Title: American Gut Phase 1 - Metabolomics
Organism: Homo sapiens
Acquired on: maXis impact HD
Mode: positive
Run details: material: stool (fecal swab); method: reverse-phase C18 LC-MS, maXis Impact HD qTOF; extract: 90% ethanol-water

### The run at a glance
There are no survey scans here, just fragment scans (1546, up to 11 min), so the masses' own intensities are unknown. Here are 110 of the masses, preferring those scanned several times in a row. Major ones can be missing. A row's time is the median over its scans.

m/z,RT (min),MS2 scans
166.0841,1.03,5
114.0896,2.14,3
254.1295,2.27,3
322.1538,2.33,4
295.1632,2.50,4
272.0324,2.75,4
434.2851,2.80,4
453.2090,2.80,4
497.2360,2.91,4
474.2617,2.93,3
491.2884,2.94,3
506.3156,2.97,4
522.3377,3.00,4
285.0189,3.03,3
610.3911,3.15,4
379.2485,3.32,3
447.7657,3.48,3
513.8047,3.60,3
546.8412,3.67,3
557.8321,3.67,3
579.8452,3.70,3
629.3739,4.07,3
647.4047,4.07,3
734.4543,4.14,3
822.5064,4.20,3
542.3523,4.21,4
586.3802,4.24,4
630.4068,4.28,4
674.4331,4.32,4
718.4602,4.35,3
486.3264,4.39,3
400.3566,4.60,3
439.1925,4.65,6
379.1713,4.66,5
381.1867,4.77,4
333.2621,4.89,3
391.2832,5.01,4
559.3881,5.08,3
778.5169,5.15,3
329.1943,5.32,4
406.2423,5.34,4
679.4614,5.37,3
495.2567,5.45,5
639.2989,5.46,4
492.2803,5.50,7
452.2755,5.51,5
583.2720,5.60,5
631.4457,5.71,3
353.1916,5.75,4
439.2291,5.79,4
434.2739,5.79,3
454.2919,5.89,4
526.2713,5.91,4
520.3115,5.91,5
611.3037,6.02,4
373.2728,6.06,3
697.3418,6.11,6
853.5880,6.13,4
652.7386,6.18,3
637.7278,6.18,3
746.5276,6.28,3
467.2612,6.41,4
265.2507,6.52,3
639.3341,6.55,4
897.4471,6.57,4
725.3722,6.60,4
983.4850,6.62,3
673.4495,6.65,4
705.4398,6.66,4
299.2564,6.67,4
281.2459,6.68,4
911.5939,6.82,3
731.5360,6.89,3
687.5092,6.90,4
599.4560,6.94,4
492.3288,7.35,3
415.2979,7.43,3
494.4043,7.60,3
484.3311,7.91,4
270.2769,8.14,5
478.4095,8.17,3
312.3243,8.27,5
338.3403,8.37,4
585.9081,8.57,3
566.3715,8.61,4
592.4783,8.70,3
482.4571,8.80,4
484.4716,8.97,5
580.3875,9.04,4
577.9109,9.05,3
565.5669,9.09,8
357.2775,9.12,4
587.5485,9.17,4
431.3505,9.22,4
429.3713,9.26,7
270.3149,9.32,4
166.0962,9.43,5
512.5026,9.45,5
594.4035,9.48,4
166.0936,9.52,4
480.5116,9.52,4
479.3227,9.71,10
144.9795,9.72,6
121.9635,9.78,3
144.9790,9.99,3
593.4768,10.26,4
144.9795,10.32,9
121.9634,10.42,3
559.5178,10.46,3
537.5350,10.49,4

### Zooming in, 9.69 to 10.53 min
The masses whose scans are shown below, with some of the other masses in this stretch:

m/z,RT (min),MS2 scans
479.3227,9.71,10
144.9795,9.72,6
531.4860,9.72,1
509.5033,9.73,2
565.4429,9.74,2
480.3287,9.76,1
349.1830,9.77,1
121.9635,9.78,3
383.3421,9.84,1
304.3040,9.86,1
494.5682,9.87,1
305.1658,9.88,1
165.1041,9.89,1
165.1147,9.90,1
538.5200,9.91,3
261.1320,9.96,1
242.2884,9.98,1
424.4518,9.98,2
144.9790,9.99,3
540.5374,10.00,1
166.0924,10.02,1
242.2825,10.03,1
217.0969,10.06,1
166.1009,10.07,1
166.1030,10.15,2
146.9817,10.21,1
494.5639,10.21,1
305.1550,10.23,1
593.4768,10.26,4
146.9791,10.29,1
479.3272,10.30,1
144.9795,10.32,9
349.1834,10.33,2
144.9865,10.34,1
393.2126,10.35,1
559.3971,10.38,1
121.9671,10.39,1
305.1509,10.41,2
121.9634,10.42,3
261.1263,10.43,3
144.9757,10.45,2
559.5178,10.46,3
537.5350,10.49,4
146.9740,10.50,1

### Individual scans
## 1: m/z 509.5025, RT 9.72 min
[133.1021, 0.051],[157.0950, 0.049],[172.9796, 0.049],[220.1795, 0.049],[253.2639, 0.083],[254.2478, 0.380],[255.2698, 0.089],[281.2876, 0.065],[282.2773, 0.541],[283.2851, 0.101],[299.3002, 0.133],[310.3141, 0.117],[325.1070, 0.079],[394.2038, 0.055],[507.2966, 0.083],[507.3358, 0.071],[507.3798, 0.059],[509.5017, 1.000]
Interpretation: Best ion formula, uncertain: C32H65N2O2+. This scan alone may not settle the call.
Peak formulas, by exact mass: 253.2639: C16H33N2+; 254.2478: C16H32NO+; 282.2773: C18H36NO+; 509.5017: C32H65N2O2+ precursor
Structure candidates for C32H64N2O2 [M+H]+, most likely first: N-[2-(tetradecanoylamino)ethyl]hexadecanamide, CCCCCCCCCCCCCCCC(=O)NCCNC(=O)CCCCCCCCCCCCC: 0.11; N-[4-(tetradecanoylamino)butyl]tetradecanamide, CCCCCCCCCCCCCC(=O)NCCCCNC(=O)CCCCCCCCCCCCC: 0.03; other: 0.86

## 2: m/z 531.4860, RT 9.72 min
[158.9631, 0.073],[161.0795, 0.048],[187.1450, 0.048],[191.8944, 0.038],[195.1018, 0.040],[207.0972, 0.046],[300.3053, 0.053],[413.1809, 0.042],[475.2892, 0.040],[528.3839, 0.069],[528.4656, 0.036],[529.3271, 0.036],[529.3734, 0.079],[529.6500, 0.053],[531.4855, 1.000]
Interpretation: Best ion formula, uncertain: C32H64N2NaO2+. This ion alone may not settle the call.

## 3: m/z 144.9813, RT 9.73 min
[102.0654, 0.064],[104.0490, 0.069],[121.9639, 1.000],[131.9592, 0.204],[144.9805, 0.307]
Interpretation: Best ion formula, uncertain: C2H7ClO3P+. This scan alone may not settle the call. Much of the strong signal is not assigned to this ion.

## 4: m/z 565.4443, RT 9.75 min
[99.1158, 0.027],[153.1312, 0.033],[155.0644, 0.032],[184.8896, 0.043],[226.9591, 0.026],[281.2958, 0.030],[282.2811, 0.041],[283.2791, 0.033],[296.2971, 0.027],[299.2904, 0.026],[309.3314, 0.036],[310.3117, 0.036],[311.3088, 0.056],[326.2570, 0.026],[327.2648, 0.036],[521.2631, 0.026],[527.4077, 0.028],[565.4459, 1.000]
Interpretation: Best ion formula, uncertain: C32H62NaO6+. This ion alone may not settle the call.

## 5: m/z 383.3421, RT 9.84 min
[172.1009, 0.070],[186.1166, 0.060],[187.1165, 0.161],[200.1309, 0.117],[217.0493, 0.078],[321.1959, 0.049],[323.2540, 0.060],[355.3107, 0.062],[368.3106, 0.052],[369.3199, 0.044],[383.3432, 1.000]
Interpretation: Best ion formula, uncertain: C26H43N2+. This scan alone may not settle the call.

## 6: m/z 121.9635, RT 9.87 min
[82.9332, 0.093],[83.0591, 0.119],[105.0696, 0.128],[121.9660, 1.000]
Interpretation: Likely inorganic or metal-containing ion. This scan alone may not settle the call.

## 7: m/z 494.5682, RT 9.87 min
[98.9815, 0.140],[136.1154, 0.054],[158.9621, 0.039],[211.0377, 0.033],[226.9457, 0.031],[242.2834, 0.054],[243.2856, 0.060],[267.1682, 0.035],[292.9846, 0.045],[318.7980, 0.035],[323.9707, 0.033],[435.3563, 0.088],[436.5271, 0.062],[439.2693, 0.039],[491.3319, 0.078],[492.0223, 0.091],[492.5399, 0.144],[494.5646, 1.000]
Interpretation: Best ion formula, uncertain: C34H72N+. This scan alone may not settle the call.

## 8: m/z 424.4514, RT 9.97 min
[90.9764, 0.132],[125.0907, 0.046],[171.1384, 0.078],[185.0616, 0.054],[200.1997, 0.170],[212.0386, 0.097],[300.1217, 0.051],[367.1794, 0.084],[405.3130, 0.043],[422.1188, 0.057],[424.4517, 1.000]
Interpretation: Best ion formula, uncertain: C28H58NO+.

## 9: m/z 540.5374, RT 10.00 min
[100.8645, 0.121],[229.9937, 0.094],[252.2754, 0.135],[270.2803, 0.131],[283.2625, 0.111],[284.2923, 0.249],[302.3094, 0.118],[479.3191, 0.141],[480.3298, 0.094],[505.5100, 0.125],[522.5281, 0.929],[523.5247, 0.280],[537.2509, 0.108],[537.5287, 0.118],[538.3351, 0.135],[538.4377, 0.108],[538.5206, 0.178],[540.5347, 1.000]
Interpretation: Best ion formula, uncertain: C34H70NO3+.

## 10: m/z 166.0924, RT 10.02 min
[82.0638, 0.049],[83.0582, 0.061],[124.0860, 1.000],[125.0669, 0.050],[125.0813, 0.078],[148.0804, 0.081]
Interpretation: No annotation.

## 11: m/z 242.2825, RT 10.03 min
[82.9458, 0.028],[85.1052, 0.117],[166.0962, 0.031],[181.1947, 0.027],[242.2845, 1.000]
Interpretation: Composition C16H36N+; not identified further. This scan alone may not settle the call.

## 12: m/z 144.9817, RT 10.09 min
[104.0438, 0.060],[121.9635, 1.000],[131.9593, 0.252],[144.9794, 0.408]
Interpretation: Likely inorganic or metal-containing ion.

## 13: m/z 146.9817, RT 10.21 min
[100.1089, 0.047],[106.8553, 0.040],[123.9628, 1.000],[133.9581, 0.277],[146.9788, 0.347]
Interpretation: Likely inorganic or metal-containing ion.

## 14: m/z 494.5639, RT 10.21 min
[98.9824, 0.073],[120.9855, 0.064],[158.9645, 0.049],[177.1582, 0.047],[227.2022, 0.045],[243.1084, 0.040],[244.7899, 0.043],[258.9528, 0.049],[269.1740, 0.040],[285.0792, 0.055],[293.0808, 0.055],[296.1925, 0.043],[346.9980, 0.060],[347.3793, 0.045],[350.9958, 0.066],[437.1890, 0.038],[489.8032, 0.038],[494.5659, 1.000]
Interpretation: Best ion formula, uncertain: C34H72N+. This scan alone may not settle the call.

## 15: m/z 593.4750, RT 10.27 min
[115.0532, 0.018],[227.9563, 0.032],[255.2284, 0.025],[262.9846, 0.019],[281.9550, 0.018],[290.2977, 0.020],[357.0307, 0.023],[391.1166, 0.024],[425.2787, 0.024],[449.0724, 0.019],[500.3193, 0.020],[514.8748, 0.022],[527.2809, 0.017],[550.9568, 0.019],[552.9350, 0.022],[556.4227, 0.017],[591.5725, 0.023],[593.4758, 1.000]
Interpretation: Best ion formula, uncertain: C36H65O6+. This scan alone may not settle the call.

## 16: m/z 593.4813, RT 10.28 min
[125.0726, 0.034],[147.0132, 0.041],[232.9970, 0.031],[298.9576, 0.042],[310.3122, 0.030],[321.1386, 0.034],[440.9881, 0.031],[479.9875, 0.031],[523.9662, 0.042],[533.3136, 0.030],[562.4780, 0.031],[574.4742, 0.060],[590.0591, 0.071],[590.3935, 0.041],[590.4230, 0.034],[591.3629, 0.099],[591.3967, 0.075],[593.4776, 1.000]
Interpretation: Best ion formula, uncertain: C36H65O6+. This scan alone may not settle the call.

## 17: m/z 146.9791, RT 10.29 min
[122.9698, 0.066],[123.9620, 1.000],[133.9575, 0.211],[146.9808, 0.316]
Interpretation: Likely inorganic or metal-containing ion.

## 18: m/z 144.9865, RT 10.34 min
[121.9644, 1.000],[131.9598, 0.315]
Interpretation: Likely inorganic or metal-containing ion.

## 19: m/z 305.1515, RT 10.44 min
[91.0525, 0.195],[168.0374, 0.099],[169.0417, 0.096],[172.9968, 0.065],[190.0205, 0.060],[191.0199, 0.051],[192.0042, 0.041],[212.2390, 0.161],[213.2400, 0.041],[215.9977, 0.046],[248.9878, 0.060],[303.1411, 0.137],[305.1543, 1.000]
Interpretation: Best ion formula, uncertain: C16H22ClN4+. This scan alone may not settle the call.

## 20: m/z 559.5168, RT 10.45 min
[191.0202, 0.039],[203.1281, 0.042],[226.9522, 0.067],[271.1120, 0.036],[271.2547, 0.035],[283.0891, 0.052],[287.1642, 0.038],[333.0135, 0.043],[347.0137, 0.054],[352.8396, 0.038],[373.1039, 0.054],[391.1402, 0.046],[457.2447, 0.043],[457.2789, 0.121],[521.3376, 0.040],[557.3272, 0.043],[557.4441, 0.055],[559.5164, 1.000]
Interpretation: Best ion formula, uncertain: C34H68N2NaO2+. This ion alone may not settle the call.

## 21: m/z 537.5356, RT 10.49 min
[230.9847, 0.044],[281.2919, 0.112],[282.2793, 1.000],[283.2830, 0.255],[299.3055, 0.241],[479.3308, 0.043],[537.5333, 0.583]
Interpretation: Ion C34H69N2O2+, likely [M+H]+ of C34H68N2O2; structure open. This scan alone may not settle the call.
Peak formulas, by exact mass: 282.2793: C18H36NO+; 299.3055: C18H39N2O+; 537.5333: C34H69N2O2+ precursor
Structure candidates for C34H68N2O2 [M+H]+, most likely first: N-[2-(hexadecanoylamino)ethyl]hexadecanamide, CCCCCCCCCCCCCCCC(=O)NCCNC(=O)CCCCCCCCCCCCCCC: 0.45; other: 0.55

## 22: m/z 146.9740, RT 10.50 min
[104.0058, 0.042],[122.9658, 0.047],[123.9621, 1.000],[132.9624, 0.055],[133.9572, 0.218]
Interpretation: Likely inorganic or metal-containing ion.

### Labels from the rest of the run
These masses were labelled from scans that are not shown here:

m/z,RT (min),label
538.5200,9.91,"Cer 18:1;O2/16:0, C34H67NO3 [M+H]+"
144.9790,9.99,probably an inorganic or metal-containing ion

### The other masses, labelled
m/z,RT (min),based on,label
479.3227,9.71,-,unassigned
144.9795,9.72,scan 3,tentatively C2H7ClO3P+ (the spectrum may be mixed)
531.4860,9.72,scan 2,tentatively C32H64N2NaO2+
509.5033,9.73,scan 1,tentatively C32H65N2O2+
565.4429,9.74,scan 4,tentatively C32H62NaO6+
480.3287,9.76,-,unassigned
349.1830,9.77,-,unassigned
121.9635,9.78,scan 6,probably an inorganic or metal-containing ion
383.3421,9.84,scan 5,tentatively C26H43N2+
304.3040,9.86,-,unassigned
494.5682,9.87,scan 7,tentatively C34H72N+
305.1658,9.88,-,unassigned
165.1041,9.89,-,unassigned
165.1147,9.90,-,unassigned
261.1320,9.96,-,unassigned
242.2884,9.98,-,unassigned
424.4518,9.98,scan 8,tentatively C28H58NO+
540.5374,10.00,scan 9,tentatively C34H70NO3+
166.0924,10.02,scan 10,unassigned
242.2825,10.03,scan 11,probably C16H36N+
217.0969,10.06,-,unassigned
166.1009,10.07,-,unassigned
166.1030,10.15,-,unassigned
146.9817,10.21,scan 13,probably an inorganic or metal-containing ion
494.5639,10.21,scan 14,tentatively C34H72N+
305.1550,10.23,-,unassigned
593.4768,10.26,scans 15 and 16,tentatively C36H65O6+
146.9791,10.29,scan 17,probably an inorganic or metal-containing ion
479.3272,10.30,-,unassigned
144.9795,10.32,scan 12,probably an inorganic or metal-containing ion
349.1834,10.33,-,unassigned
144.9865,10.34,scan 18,probably an inorganic or metal-containing ion
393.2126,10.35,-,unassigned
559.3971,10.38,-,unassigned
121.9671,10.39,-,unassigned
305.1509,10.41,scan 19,tentatively C16H22ClN4+
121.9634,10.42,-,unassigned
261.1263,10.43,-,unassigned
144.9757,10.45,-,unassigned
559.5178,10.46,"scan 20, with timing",probably [M+Na]+ of the molecule that gives 537.5350 (C34H68N2O2)
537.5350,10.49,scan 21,probably C34H68N2O2 [M+H]+
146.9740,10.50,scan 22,probably an inorganic or metal-containing ion

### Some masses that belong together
- At 10.49 min, 2 masses probably come from one molecule, C34H68N2O2: 537.5350 [M+H]+ and 559.5178 [M+Na]+.